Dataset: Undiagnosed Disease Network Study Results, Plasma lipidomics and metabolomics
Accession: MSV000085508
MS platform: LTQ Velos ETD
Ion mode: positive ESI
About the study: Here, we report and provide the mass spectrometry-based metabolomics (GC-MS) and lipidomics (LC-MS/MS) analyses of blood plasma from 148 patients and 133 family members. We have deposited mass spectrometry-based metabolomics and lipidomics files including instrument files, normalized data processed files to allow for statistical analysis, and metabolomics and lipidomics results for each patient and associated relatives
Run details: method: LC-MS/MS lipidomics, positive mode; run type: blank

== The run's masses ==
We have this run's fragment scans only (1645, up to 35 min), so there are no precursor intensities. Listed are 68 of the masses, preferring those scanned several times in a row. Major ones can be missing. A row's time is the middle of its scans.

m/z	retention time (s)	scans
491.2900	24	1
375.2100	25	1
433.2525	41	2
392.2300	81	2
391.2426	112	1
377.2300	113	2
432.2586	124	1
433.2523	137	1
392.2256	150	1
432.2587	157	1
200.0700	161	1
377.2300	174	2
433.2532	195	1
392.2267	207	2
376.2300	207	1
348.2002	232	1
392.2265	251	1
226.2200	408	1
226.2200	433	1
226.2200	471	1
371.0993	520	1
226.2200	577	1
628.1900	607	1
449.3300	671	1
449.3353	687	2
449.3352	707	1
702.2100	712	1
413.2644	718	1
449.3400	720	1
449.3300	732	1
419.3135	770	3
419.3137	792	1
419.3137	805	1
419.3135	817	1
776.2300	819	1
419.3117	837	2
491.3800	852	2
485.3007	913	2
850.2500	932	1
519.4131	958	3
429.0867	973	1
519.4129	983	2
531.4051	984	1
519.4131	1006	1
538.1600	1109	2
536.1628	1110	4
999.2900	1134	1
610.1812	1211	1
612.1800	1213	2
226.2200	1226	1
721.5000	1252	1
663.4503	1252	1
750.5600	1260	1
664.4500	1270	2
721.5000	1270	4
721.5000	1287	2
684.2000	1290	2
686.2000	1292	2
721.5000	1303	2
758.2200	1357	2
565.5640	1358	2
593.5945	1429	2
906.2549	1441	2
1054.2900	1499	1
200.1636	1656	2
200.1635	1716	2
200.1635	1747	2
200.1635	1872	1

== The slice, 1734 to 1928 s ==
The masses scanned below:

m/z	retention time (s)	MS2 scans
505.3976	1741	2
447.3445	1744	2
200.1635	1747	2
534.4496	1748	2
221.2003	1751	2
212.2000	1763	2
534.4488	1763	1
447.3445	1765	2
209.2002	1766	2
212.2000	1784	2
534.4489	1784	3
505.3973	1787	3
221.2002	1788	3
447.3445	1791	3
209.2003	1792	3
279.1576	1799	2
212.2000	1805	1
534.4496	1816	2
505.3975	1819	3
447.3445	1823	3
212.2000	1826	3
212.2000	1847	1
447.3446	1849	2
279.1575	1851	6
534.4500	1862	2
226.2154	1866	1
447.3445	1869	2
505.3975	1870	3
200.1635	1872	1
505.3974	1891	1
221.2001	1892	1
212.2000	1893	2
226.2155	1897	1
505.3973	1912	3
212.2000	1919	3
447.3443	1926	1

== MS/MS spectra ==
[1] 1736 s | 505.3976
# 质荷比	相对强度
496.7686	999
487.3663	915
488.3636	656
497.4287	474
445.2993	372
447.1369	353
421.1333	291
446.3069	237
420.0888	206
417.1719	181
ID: Best ion formula, uncertain: C30H53N2O4+. A better scan would help confirm this.

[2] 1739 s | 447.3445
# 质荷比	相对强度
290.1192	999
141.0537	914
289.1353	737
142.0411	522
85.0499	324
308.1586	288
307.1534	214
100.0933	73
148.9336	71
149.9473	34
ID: Best ion formula, uncertain: C28H47O4+. A better scan would help confirm this. Much of the strong signal is not assigned to this ion.

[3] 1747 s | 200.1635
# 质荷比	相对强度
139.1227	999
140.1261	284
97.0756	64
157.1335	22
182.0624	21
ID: Best ion formula, uncertain: C11H22NO2+. A better scan would help confirm this.

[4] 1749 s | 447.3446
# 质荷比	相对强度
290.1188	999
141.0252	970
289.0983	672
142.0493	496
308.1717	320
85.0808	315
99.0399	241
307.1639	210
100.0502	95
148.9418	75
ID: Best ion formula, uncertain: C28H47O4+. A better scan would help confirm this. Much of the strong signal is not assigned to this ion.

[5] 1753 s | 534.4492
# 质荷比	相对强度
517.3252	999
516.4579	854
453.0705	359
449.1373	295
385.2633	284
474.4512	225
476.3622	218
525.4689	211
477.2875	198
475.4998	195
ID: Best ion formula, uncertain: C33H60NO4+. A better scan would help confirm this. Much of the strong signal is not assigned to this ion.

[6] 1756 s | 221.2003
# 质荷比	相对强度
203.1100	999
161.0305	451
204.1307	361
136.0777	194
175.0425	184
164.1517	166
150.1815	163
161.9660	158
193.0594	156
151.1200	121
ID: No formula scored well. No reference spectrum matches.

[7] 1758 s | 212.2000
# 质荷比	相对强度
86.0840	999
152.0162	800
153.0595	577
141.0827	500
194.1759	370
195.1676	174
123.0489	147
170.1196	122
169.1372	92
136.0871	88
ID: Best ion formula, uncertain: C13H26NO+. Much of the strong signal is not assigned to this ion.

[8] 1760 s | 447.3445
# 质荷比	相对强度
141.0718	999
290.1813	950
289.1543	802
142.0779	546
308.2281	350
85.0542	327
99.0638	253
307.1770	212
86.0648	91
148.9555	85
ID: Best ion formula, uncertain: C28H47O4+. A better scan would help confirm this. Much of the strong signal is not assigned to this ion.

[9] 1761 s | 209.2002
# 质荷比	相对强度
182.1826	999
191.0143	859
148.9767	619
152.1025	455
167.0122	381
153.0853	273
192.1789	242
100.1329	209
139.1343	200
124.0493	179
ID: Best ion formula, uncertain: C13H25N2+. A better scan would help confirm this. Much of the strong signal is not assigned to this ion.

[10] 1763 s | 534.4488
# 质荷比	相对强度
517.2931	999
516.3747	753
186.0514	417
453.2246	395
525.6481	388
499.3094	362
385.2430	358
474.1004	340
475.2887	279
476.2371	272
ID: Best ion formula, uncertain: C33H60NO4+. A better scan would help confirm this. Much of the strong signal is not assigned to this ion.

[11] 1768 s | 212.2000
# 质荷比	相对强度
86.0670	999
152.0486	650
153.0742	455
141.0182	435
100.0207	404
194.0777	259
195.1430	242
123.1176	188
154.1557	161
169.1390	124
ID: Best ion formula, uncertain: C13H26NO+. A better scan would help confirm this. Much of the strong signal is not assigned to this ion.

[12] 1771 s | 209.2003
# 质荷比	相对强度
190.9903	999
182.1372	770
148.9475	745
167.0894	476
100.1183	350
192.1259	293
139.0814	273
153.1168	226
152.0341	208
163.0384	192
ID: Composition C13H25N2+; not identified further. A better scan would help confirm this. Much of the strong signal is not assigned to this ion.

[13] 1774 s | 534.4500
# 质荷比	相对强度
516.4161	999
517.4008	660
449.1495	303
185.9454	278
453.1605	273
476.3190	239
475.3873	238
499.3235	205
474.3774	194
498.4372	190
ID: Best ion formula, uncertain: C33H60NO4+. Much of the strong signal is not assigned to this ion.

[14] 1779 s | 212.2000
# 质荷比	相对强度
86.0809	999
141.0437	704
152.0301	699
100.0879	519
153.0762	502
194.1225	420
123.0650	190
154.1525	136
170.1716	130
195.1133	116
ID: Best ion formula, uncertain: C13H26NO+. Much of the strong signal is not assigned to this ion.

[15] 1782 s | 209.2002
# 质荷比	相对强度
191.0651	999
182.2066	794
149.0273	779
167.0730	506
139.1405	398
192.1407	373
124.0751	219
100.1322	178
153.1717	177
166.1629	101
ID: Best ion formula, uncertain: C13H25N2+. A better scan would help confirm this. Much of the strong signal is not assigned to this ion.

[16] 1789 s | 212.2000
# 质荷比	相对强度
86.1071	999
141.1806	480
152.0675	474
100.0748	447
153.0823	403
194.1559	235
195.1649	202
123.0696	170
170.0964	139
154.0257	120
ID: Best ion formula, uncertain: C13H26NO+. Much of the strong signal is not assigned to this ion.

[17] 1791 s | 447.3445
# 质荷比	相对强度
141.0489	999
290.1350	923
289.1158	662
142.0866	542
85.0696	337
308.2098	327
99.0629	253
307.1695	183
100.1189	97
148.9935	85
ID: Best ion formula, uncertain: C28H47O4+. A better scan would help confirm this. Much of the strong signal is not assigned to this ion.

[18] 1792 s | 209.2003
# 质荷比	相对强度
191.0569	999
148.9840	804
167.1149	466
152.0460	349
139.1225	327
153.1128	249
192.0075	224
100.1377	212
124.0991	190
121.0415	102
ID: Best ion formula, uncertain: C13H25N2+. A better scan would help confirm this. Much of the strong signal is not assigned to this ion.

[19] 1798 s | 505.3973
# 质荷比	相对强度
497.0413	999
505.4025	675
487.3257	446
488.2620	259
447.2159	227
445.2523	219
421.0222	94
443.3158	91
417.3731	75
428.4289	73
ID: Best ion formula, uncertain: C30H53N2O4+. A better scan would help confirm this. Much of the strong signal is not assigned to this ion.

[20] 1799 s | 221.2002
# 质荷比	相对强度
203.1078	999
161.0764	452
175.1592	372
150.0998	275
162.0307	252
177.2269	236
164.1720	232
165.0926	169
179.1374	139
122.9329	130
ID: Mass differences fit C2H6O to 175.1592. No formula scored well. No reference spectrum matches.

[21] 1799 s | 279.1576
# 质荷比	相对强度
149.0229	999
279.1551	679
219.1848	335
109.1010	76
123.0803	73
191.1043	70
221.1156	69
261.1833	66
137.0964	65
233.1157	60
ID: C16H23O4+; most likely C16H22O4 as [M+H]+. No structure assigned. (p = 0.82). Likely class: Benzene and substituted derivatives.
Ranked candidates for C16H22O4 [M+H]+:
  Dibutyl phthalate, CCCCOC(=O)c1ccccc1C(=O)OCCCC: 0.13
  Octyl hydrogen phthalate, CCCCCCCCOC(=O)c1ccccc1C(=O)O: 0.04
  other: 0.83
Peak formulas, by exact mass:
  233.1157 C14H17O3+ loss of C2H6O
  221.1156 C13H17O3+ loss of C3H6O
  149.0229 C8H5O3+
  137.0964 C9H13O+
  123.0803 C8H11O+
  109.1010 C8H13+

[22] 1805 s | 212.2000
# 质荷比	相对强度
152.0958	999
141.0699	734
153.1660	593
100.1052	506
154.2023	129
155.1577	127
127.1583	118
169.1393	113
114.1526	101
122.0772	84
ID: Best ion formula, uncertain: C13H26NO+. Much of the strong signal is not assigned to this ion.

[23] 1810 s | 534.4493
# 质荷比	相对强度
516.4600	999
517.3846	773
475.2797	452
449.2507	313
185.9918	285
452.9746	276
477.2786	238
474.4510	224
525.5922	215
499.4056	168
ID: Best ion formula, uncertain: C33H60NO4+. A better scan would help confirm this. Much of the strong signal is not assigned to this ion.

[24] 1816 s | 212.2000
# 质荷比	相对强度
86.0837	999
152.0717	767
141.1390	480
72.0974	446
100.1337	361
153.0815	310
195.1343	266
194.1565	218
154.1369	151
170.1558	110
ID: Best ion formula, uncertain: C13H26NO+. Much of the strong signal is not assigned to this ion.

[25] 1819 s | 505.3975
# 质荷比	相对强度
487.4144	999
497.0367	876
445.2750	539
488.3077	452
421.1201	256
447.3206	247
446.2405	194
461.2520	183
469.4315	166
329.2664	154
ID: Best ion formula, uncertain: C30H53N2O4+. A better scan would help confirm this. Much of the strong signal is not assigned to this ion.

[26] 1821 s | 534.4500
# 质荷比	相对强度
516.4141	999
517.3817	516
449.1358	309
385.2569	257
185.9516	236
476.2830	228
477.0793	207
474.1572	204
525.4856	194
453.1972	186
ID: Best ion formula, uncertain: C33H60NO4+. A better scan would help confirm this. Much of the strong signal is not assigned to this ion.

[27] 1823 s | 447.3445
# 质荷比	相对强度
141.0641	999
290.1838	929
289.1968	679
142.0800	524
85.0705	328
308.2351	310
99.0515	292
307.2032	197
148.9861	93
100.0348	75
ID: Best ion formula, uncertain: C28H47O4+. A better scan would help confirm this. Much of the strong signal is not assigned to this ion.

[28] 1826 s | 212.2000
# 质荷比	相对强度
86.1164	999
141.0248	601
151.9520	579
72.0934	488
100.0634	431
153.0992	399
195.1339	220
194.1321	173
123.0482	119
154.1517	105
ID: Best ion formula, uncertain: C13H26NO+. Much of the strong signal is not assigned to this ion.

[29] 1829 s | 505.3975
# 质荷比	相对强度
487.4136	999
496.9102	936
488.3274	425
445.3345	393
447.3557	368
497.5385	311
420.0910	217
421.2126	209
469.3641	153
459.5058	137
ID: Best ion formula, uncertain: C30H53N2O4+. A better scan would help confirm this. Much of the strong signal is not assigned to this ion.

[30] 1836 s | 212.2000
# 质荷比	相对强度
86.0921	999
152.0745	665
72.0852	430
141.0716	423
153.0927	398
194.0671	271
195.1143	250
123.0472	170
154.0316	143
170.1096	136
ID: Best ion formula, uncertain: C13H26NO+. A better scan would help confirm this. Much of the strong signal is not assigned to this ion.

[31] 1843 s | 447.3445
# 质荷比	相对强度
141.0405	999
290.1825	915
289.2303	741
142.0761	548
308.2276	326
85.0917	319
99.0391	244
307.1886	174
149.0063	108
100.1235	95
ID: Best ion formula, uncertain: C28H47O4+. A better scan would help confirm this. Much of the strong signal is not assigned to this ion.

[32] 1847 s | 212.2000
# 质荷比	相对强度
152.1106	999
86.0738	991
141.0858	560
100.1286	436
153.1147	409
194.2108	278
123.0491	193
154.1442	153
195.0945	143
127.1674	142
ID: Best ion formula, uncertain: C13H26NO+. Much of the strong signal is not assigned to this ion.

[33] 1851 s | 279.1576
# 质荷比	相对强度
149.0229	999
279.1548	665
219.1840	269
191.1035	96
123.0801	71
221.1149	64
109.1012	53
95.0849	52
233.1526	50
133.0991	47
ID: C16H23O4+; most likely C16H22O4 as [M+H]+. No structure assigned. (p = 0.89). Likely class: Benzene and substituted derivatives.
Ranked candidates for C16H22O4 [M+H]+:
  Dibutyl phthalate, CCCCOC(=O)c1ccccc1C(=O)OCCCC: 0.17
  Octyl hydrogen phthalate, CCCCCCCCOC(=O)c1ccccc1C(=O)O: 0.04
  Diisobutyl phthalate, CC(C)COC(=O)c1ccccc1C(=O)OCC(C)C: 0.03
  other: 0.76
Peak formulas, by exact mass:
  233.1526 C15H21O2+ loss of CH2O2
  149.0229 C8H5O3+
  123.0801 C8H11O+
  109.1012 C8H13+
  95.0849 C7H11+

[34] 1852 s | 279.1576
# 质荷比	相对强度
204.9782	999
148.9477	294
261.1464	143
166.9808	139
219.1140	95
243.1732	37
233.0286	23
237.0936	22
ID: Best ion formula, uncertain: C16H23O4+. A better scan would help confirm this. Much of the strong signal is not assigned to this ion.

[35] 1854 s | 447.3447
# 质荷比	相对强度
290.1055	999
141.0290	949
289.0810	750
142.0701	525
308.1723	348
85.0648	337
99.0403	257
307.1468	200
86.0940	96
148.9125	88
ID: Best ion formula, uncertain: C28H47O4+. A better scan would help confirm this. Much of the strong signal is not assigned to this ion.

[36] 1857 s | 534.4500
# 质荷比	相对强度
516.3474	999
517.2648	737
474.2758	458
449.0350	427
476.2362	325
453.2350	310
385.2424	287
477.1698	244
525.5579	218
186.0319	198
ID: Best ion formula, uncertain: C33H60NO4+. A better scan would help confirm this. Much of the strong signal is not assigned to this ion.

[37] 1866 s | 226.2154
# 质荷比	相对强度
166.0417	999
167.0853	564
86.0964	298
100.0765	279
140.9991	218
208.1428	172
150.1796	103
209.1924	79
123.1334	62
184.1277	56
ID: Low-mass fragments fit 100.0765 C5H10NO+, 86.0964 C5H12N+. Commonly read as 86.0964 (leucine or isoleucine immonium), though other structures fit. No formula scored well. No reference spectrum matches.

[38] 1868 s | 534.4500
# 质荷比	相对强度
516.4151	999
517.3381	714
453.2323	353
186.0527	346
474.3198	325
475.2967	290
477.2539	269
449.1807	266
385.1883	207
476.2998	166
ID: Best ion formula, uncertain: C33H60NO4+. Much of the strong signal is not assigned to this ion.

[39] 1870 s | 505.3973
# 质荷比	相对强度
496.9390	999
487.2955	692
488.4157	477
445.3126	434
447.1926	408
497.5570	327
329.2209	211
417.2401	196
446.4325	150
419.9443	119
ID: Best ion formula, uncertain: C30H53N2O4+. A better scan would help confirm this. Much of the strong signal is not assigned to this ion.

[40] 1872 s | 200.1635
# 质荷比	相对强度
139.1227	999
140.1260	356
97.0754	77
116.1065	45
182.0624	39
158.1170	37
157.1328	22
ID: Best ion formula, uncertain: C11H22NO2+. This spectrum alone may not be enough to confirm it.

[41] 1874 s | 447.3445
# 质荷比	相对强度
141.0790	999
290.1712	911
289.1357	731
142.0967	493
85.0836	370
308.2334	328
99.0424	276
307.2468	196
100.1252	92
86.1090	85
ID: Best ion formula, uncertain: C28H47O4+. A better scan would help confirm this. Much of the strong signal is not assigned to this ion.

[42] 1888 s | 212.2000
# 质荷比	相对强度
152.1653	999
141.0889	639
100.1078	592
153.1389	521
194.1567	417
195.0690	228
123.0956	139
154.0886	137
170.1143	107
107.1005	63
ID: Best ion formula, uncertain: C13H26NO+. A better scan would help confirm this. Much of the strong signal is not assigned to this ion.

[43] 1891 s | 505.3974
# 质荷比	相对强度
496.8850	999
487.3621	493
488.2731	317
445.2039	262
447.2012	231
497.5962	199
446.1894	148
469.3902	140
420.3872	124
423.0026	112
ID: Best ion formula, uncertain: C30H53N2O4+. A better scan would help confirm this. Much of the strong signal is not assigned to this ion.

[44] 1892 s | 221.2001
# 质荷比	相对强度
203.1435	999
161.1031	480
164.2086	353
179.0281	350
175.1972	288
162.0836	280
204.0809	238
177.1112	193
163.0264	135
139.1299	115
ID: No formula scored well. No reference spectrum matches.

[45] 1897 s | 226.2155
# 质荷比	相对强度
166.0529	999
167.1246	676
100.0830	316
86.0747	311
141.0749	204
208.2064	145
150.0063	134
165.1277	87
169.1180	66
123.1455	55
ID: Mass differences fit H2O to 208.2064. No formula scored well. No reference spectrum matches.

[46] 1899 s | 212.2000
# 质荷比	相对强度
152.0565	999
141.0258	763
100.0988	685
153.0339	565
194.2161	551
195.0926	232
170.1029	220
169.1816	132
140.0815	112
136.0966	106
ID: Best ion formula, uncertain: C13H26NO+. A better scan would help confirm this. Much of the strong signal is not assigned to this ion.

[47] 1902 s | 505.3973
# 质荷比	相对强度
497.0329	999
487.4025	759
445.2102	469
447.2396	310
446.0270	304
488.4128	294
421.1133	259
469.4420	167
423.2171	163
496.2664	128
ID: Best ion formula, uncertain: C30H53N2O4+. A better scan would help confirm this. Much of the strong signal is not assigned to this ion.

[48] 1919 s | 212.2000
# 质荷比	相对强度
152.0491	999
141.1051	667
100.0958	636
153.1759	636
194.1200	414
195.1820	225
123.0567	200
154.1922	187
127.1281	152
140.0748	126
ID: Best ion formula, uncertain: C13H26NO+. Much of the strong signal is not assigned to this ion.

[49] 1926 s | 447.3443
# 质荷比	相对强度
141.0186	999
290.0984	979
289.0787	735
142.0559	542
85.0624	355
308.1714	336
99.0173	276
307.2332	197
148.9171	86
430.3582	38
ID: Best ion formula, uncertain: C28H47O4+. A better scan would help confirm this. Much of the strong signal is not assigned to this ion.

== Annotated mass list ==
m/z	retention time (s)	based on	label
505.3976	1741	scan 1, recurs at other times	tentatively C30H53N2O4+ (perhaps background, or a peak's tail)
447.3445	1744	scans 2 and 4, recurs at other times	tentatively C28H47O4+ (the spectrum may be mixed) (perhaps background, or a peak's tail)
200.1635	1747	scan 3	tentatively C11H22NO2+
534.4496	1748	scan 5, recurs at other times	tentatively C33H60NO4+ (the spectrum may be mixed) (perhaps background, or a peak's tail)
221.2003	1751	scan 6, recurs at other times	unassigned (perhaps background, or a peak's tail)
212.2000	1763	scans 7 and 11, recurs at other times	tentatively C13H26NO+ (the spectrum may be mixed) (perhaps background, or a peak's tail)
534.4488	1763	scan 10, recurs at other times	tentatively C33H60NO4+ (the spectrum may be mixed) (perhaps background, or a peak's tail)
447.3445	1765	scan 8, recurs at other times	tentatively C28H47O4+ (the spectrum may be mixed) (perhaps background, or a peak's tail)
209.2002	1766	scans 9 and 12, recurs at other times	tentatively C13H25N2+ (the spectrum may be mixed) (perhaps background, or a peak's tail)
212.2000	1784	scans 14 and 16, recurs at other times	tentatively C13H26NO+ (the spectrum may be mixed) (perhaps background, or a peak's tail)
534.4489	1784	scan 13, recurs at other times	tentatively C33H60NO4+ (the spectrum may be mixed) (perhaps background, or a peak's tail)
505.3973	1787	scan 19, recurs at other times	tentatively C30H53N2O4+ (the spectrum may be mixed) (perhaps background, or a peak's tail)
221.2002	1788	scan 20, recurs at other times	unassigned (perhaps background, or a peak's tail)
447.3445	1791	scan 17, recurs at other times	tentatively C28H47O4+ (the spectrum may be mixed) (perhaps background, or a peak's tail)
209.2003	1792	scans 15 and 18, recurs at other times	tentatively C13H25N2+ (the spectrum may be mixed) (perhaps background, or a peak's tail)
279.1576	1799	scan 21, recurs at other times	probably C16H22O4 [M+H]+ (perhaps background, or a peak's tail)
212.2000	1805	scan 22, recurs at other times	tentatively C13H26NO+ (the spectrum may be mixed) (perhaps background, or a peak's tail)
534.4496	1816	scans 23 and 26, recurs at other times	tentatively C33H60NO4+ (the spectrum may be mixed) (perhaps background, or a peak's tail)
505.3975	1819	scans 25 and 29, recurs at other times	tentatively C30H53N2O4+ (the spectrum may be mixed) (perhaps background, or a peak's tail)
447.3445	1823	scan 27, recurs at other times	tentatively C28H47O4+ (the spectrum may be mixed) (perhaps background, or a peak's tail)
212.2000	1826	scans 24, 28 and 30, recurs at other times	tentatively C13H26NO+ (the spectrum may be mixed) (perhaps background, or a peak's tail)
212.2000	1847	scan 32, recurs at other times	tentatively C13H26NO+ (the spectrum may be mixed) (perhaps background, or a peak's tail)
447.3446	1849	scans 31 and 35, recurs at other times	tentatively C28H47O4+ (the spectrum may be mixed) (perhaps background, or a peak's tail)
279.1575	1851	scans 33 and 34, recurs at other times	probably C16H22O4 [M+H]+ (perhaps background, or a peak's tail)
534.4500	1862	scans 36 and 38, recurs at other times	tentatively C33H60NO4+ (the spectrum may be mixed) (perhaps background, or a peak's tail)
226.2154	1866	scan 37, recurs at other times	unassigned (perhaps background, or a peak's tail)
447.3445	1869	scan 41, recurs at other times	tentatively C28H47O4+ (the spectrum may be mixed) (perhaps background, or a peak's tail)
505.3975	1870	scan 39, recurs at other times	tentatively C30H53N2O4+ (the spectrum may be mixed) (perhaps background, or a peak's tail)
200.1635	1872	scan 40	tentatively C11H22NO2+
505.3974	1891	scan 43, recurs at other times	tentatively C30H53N2O4+ (the spectrum may be mixed) (perhaps background, or a peak's tail)
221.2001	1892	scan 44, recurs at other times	unassigned (perhaps background, or a peak's tail)
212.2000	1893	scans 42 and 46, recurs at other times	tentatively C13H26NO+ (the spectrum may be mixed) (perhaps background, or a peak's tail)
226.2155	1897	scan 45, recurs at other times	unassigned (perhaps background, or a peak's tail)
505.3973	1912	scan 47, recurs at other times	tentatively C30H53N2O4+ (the spectrum may be mixed) (perhaps background, or a peak's tail)
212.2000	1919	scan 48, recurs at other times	tentatively C13H26NO+ (the spectrum may be mixed) (perhaps background, or a peak's tail)
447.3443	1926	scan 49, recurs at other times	tentatively C28H47O4+ (the spectrum may be mixed) (perhaps background, or a peak's tail)